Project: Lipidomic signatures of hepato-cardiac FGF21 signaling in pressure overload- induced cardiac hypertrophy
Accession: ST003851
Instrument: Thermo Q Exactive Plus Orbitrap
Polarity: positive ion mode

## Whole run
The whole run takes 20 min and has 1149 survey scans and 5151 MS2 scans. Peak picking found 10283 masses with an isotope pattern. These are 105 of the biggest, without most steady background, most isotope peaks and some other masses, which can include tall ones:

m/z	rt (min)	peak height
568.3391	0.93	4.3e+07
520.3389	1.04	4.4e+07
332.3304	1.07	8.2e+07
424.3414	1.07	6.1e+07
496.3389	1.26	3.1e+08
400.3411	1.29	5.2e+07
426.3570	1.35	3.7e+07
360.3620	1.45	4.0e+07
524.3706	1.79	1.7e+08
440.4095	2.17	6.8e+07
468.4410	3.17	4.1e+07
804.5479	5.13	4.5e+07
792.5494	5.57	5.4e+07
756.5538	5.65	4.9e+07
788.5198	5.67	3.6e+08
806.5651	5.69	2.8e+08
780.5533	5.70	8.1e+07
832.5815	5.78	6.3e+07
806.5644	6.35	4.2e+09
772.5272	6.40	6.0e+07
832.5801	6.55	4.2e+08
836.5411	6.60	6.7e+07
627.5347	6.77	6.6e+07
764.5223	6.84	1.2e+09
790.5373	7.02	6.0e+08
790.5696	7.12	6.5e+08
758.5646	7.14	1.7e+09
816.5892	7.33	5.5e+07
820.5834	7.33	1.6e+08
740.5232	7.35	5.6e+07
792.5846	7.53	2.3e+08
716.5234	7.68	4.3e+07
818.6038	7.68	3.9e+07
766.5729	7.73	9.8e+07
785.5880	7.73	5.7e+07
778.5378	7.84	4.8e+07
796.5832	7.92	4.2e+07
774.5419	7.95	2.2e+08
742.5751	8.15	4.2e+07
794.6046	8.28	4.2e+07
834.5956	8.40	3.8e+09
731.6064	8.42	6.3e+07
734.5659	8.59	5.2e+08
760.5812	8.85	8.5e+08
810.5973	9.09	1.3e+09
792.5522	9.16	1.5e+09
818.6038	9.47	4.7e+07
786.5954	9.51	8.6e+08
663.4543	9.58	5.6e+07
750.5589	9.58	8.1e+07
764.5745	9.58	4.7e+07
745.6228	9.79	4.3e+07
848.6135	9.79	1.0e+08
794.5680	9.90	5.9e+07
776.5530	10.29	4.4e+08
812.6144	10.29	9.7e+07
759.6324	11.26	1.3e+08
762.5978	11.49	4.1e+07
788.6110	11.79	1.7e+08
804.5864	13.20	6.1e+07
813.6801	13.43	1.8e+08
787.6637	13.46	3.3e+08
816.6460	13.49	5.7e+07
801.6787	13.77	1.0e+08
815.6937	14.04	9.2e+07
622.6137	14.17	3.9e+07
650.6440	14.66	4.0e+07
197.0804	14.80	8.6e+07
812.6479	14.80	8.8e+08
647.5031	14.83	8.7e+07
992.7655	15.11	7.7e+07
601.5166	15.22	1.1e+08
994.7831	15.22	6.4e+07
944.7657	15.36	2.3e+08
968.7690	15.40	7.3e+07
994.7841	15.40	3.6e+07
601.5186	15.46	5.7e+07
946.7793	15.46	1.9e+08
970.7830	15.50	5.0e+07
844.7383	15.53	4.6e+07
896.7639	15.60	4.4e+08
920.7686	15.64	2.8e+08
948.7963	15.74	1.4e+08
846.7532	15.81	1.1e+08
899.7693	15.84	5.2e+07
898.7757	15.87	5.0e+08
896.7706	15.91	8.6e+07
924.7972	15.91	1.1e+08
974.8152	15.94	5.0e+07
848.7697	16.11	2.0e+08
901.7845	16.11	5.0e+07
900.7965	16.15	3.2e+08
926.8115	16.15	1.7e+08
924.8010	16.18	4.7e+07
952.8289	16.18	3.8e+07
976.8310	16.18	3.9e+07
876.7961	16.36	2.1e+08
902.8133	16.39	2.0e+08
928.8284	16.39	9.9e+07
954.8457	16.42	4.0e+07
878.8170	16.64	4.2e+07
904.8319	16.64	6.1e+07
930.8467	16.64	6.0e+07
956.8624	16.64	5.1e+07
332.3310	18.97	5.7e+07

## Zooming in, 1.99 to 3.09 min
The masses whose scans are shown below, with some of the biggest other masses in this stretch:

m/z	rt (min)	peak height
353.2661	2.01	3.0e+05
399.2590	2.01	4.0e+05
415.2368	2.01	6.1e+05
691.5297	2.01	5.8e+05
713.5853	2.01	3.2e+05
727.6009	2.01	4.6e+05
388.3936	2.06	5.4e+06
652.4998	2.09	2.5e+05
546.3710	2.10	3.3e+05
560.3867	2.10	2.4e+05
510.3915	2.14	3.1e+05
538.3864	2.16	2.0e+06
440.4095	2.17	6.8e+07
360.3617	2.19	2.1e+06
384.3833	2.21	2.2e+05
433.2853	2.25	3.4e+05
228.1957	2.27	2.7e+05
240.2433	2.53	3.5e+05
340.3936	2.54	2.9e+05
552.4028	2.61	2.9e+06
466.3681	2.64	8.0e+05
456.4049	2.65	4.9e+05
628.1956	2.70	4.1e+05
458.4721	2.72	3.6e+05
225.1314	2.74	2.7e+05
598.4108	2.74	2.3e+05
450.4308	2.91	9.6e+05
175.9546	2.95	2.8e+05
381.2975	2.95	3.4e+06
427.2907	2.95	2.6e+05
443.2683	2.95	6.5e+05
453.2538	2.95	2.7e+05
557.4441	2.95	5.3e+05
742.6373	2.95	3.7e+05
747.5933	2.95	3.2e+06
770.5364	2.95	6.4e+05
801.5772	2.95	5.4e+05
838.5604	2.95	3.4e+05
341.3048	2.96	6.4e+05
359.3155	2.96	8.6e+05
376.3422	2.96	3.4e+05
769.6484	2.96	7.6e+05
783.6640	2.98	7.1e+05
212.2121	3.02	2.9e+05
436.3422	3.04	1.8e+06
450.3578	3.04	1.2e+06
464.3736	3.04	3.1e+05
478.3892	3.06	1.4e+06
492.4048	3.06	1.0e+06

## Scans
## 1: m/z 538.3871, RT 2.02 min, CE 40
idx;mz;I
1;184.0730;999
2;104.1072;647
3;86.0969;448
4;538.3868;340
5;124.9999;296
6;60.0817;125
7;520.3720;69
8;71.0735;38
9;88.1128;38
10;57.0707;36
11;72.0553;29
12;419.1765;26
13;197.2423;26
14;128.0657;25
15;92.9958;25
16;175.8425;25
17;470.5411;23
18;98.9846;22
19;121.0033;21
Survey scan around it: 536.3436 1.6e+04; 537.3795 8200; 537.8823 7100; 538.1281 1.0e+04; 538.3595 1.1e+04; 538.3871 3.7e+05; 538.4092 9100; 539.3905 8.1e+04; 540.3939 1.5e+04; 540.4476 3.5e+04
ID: [M+H]+ of LPC 19:0, C27H56NO7P (rule-based lipid annotation).

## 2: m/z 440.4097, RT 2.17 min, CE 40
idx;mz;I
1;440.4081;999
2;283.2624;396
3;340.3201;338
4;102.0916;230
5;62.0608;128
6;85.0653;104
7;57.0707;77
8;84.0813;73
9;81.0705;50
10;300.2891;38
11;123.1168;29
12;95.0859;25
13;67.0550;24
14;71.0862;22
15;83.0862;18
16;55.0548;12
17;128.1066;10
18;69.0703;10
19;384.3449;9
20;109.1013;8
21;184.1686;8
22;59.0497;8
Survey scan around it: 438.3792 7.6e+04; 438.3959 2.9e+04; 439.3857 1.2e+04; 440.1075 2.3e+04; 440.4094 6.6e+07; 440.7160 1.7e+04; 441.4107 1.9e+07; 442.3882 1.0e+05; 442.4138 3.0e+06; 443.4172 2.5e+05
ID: Ion C27H54NO3+, likely [M+H]+ of C27H53NO3; structure open.
Structure candidates for C27H53NO3 [M+H]+, most likely first:
  CCCCCCCCCCCCCCCC(=O)OCCN1C(C)(C)CC(O)CC1(C)C (in silico): 0.20
  none of these: 0.80

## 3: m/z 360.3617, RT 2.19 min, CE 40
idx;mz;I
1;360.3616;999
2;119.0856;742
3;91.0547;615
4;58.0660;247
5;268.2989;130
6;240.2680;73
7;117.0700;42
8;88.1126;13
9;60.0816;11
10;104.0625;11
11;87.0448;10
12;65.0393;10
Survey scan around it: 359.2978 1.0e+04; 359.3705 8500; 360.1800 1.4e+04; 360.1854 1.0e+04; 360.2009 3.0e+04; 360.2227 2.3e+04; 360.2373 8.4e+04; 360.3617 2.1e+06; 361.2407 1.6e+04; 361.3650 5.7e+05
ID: The ion is C25H46N+.

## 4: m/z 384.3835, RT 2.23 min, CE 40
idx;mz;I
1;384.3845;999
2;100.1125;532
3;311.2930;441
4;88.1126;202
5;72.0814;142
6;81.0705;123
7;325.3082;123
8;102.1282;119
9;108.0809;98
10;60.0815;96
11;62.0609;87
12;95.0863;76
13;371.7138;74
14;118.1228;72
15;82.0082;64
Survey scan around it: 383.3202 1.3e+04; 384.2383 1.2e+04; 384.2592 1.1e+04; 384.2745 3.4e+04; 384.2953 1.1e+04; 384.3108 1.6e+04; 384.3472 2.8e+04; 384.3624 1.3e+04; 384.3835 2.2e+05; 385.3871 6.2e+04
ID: Best ion formula, uncertain: C24H50NO2+.
Structure candidates for C24H49NO2 [M+H]+, most likely first:
  Diethylaminoethyl stearate, CCCCCCCCCCCCCCCCCC(=O)OCCN(CC)CC: 0.13
  2-(butylamino)ethyl 16-methylheptadecanoate, CCCCNCCOC(=O)CCCCCCCCCCCCCCC(C)C: 0.05
  none of these: 0.82

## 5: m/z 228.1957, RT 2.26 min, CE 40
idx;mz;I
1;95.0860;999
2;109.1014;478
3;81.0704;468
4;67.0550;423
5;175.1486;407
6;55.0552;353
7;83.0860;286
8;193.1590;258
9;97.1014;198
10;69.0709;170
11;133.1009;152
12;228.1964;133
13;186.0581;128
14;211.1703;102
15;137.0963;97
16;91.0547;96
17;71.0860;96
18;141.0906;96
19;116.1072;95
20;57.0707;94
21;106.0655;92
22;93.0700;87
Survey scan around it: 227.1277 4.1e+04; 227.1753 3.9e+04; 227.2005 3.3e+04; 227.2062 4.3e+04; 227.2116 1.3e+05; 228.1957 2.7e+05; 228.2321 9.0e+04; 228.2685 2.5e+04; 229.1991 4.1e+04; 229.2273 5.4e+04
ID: The ion is C13H26NO2+.

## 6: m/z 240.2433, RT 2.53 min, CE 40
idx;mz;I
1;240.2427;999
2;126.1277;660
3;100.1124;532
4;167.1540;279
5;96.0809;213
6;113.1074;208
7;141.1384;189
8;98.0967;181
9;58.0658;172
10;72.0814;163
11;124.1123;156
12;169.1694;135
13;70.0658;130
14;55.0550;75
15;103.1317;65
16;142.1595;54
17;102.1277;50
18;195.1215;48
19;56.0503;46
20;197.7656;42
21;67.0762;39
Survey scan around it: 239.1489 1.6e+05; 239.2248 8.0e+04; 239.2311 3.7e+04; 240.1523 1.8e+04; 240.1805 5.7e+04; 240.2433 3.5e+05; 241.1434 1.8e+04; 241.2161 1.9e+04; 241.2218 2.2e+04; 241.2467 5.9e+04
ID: The ion is C14H30N3+.

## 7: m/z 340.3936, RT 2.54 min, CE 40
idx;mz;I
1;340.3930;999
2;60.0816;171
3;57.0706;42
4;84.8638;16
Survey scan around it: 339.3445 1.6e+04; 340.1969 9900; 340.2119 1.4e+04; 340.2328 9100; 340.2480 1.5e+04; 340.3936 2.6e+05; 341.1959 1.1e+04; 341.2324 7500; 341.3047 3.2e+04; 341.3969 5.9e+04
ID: Best ion formula, uncertain: C23H50N+.
Structure candidates for C23H50N [M]+, most likely first:
  icosan-4-yl(trimethyl)azanium, CCCCCCCCCCCCCCCCC(CCC)[N+](C)(C)C: 0.07
  icosan-2-yl(trimethyl)azanium, CCCCCCCCCCCCCCCCCCC(C)[N+](C)(C)C: 0.05
  icosan-9-yl(trimethyl)azanium, CCCCCCCCCCCC(CCCCCCCC)[N+](C)(C)C: 0.05
  Eicosyltrimethylammonium, CCCCCCCCCCCCCCCCCCCC[N+](C)(C)C: 0.04
  icosan-10-yl(trimethyl)azanium, CCCCCCCCCCC(CCCCCCCCC)[N+](C)(C)C: 0.04
  none of these: 0.75

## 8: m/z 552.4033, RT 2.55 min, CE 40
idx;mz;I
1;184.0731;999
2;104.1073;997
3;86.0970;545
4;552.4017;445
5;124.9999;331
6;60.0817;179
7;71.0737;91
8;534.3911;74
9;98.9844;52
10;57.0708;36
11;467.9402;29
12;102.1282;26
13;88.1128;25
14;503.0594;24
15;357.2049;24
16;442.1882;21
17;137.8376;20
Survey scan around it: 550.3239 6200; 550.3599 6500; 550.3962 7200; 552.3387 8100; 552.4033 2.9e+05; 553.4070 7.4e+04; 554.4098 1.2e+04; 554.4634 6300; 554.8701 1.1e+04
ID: Level 3: LPC 20:0 | C28H58NO7P | [M+H]+.

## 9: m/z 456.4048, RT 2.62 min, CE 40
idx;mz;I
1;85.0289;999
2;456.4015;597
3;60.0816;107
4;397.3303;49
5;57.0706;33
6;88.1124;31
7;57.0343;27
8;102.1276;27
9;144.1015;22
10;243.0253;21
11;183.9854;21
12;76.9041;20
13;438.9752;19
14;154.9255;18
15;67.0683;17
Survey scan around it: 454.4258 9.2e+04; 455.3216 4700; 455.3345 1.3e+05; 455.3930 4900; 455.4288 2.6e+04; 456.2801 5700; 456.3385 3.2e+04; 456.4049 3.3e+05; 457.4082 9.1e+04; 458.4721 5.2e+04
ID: Level 3: CAR 20:0 | C27H53NO4 | [M+H]+. The spectrum gives chain length, not branching or attachment site.

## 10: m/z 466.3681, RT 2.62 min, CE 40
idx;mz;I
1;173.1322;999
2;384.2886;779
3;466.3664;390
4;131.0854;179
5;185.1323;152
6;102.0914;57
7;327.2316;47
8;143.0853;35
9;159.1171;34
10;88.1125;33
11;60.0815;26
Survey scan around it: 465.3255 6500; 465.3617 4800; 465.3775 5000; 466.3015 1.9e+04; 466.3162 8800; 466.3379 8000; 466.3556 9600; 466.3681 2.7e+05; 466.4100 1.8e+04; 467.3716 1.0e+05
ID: Level 4: C31H48NO2+.

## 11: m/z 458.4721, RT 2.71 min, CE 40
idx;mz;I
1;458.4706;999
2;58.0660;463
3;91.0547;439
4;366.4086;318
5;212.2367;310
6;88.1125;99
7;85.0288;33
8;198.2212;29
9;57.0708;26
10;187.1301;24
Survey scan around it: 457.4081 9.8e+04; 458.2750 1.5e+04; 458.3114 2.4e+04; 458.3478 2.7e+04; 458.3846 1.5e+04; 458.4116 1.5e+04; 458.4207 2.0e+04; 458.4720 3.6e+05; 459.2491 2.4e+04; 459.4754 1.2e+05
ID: The ion is C32H60N+. Class: Benzene and substituted derivatives.

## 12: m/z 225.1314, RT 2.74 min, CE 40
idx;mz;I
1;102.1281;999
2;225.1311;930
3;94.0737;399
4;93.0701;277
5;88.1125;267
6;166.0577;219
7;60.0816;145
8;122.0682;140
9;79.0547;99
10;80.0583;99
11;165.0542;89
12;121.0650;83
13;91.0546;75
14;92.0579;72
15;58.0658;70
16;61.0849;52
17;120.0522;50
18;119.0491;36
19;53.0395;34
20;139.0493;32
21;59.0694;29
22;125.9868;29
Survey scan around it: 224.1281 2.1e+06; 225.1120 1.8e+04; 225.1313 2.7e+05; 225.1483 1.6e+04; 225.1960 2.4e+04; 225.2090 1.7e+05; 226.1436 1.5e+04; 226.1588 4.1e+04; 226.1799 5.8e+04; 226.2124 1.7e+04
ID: Mass differences fit C3H9N to 166.0577. The ion is C12H18NO3+. What was isolated is the M+1 isotope of that ion.

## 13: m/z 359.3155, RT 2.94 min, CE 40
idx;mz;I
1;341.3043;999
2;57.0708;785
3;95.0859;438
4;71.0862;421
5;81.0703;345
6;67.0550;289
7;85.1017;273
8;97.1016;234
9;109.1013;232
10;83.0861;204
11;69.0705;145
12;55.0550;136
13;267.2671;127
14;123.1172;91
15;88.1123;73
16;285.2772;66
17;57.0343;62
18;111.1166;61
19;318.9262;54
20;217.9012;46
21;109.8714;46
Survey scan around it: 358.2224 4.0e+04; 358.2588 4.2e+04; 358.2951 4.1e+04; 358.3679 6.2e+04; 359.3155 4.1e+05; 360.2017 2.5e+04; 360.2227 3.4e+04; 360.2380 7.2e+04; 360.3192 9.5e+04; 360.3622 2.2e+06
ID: Lipid MG 18:0 (C21H42O4, [M+H]+), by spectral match. Class: monoacylglycerol.

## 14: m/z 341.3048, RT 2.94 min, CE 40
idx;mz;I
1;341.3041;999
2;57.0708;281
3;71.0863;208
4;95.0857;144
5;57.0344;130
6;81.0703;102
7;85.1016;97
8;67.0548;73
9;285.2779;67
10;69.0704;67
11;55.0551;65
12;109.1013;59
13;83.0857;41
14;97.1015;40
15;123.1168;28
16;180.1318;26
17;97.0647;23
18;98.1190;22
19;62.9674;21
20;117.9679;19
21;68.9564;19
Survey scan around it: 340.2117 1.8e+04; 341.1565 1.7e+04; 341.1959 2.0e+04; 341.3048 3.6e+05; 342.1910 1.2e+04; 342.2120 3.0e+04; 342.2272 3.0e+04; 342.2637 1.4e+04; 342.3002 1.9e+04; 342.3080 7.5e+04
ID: Comes out with scan 13, and together they fit one molecule, C21H42O4, as [M+H]+ there and [M+H-H2O]+ here. [M+H-H2O]+ of MG 18:0, C21H42O4.

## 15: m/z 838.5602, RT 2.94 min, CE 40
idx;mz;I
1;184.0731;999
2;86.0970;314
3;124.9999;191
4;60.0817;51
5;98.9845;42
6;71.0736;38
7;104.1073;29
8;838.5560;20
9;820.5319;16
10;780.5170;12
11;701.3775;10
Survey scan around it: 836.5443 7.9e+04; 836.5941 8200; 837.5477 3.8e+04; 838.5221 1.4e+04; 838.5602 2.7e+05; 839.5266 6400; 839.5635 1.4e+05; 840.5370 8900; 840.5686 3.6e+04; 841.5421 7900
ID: By mass alone: 86.0970 C5H12N+, 60.0817 C3H10N+.

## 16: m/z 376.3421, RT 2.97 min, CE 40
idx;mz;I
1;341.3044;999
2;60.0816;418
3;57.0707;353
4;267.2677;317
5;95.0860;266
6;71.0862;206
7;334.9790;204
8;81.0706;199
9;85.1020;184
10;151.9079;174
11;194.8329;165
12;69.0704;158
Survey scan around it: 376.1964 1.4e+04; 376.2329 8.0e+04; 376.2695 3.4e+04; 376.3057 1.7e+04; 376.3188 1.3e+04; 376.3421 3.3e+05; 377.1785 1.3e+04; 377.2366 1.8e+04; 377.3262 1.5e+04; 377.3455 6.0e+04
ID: Comes out with scan 13, and the two masses fit one molecule, C21H42O4, as [M+H]+ there and [M+NH4]+ here. So this ion is probably C21H46NO4+.

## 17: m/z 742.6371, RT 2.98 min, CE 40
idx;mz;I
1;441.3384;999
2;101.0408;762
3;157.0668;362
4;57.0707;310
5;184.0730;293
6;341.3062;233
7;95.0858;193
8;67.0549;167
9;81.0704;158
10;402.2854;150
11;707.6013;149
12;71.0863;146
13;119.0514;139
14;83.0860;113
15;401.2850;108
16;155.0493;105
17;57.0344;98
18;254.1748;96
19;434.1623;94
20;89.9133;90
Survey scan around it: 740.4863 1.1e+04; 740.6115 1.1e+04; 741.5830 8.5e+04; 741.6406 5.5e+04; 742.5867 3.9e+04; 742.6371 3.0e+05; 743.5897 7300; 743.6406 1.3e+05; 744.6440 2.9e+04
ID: Lipid: DG 18:0_26:6 (C47H80O5, [M+NH4]+). Double-bond positions are not determined.

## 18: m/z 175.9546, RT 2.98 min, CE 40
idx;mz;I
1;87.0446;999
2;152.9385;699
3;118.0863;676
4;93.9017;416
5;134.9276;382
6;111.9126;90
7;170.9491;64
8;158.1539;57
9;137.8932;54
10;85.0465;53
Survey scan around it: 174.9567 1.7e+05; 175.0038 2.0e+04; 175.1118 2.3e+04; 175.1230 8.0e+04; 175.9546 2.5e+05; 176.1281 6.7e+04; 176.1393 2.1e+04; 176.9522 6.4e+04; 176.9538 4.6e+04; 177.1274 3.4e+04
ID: Reads as inorganic or metal-containing ion.

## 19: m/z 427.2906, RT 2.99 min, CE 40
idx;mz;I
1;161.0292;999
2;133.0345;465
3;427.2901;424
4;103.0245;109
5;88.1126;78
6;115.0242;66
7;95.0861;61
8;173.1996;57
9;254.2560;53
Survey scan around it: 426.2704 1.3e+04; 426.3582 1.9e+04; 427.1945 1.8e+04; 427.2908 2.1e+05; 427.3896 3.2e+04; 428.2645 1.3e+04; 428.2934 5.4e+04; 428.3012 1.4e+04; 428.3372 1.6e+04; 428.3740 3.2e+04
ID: By mass alone: 95.0861 C7H11+, 88.1126 C5H14N+.

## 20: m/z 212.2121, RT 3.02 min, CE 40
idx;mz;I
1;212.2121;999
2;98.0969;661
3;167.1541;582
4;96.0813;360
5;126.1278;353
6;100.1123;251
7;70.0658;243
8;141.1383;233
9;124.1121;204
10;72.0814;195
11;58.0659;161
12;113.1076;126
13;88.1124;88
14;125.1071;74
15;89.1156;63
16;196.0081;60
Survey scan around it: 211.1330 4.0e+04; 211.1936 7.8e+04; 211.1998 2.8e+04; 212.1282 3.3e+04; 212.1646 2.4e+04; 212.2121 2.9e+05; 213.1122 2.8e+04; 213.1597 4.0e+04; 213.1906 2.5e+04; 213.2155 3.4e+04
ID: The ion is C12H26N3+. This ion alone may not settle the call.

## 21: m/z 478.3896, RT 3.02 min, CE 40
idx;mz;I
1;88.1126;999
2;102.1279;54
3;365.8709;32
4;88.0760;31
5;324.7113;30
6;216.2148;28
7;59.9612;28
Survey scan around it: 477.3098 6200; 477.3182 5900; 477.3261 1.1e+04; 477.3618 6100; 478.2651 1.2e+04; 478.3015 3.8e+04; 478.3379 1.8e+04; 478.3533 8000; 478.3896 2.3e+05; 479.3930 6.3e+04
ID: The ion is C29H52NO4+.

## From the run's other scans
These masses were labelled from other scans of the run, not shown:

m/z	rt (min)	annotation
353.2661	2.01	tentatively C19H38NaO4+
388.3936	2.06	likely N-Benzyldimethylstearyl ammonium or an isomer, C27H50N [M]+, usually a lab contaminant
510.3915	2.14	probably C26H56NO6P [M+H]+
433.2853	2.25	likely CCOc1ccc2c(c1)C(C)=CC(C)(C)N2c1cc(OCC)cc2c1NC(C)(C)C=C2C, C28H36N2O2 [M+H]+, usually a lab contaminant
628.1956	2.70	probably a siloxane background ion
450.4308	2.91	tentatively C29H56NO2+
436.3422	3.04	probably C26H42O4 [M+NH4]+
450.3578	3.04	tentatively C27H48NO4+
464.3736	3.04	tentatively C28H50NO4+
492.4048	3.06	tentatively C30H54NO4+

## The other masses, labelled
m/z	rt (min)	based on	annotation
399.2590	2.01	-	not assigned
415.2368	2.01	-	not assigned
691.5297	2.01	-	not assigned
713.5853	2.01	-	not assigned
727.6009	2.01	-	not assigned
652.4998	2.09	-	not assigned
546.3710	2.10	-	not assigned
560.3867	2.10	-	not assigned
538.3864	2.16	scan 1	LPC 19:0, C27H56NO7P [M+H]+
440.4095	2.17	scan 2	probably C27H53NO3 [M+H]+
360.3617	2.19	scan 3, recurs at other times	C25H46N+ (perhaps background, or a peak's tail)
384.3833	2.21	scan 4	tentatively C24H50NO2+
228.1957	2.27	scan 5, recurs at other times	C13H26NO2+ (perhaps background, or a peak's tail)
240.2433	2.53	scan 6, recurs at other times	C14H30N3+ (perhaps background, or a peak's tail)
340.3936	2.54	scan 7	tentatively C23H50N+
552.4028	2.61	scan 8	LPC 20:0, C28H58NO7P [M+H]+
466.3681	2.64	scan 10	C31H48NO2+
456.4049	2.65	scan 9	CAR 20:0, C27H53NO4 [M+H]+
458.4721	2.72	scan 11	C32H60N+
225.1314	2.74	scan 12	perhaps an isotope peak of C12H18NO3+
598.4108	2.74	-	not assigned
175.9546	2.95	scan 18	probably an inorganic or metal-containing ion
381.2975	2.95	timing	probably [M+Na]+ of the molecule that gives 359.3155 (putatively MG 18:0)
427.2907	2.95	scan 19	not assigned
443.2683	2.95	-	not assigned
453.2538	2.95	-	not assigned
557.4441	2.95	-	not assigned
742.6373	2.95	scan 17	DG 18:0_26:6, C47H80O5 [M+NH4]+
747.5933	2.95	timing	probably [M+Na]+ of the molecule that gives 742.6373 (DG 18:0_26:6)
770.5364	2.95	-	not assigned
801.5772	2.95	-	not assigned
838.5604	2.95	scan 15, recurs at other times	not assigned (perhaps background, or a peak's tail)
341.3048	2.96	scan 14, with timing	probably [M+H-H2O]+ of the molecule that gives 359.3155 (putatively MG 18:0)
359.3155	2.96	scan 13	putatively MG 18:0, C21H42O4 [M+H]+
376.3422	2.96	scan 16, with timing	probably [M+NH4]+ of the molecule that gives 359.3155 (putatively MG 18:0)
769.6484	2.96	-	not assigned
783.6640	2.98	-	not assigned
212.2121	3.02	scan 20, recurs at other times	probably C12H26N3+ (perhaps background, or a peak's tail)
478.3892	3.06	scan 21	C29H52NO4+

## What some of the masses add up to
- At 2.95 min, 2 masses probably come from one molecule, DG 18:0_26:6 (C47H80O5): 742.6373 [M+NH4]+ and 747.5933 [M+Na]+.
- At 2.96 min, 4 masses probably come from one molecule, putatively MG 18:0 (C21H42O4): 359.3155 [M+H]+, 381.2975 [M+Na]+, 376.3422 [M+NH4]+ and 341.3048 [M+H-H2O]+.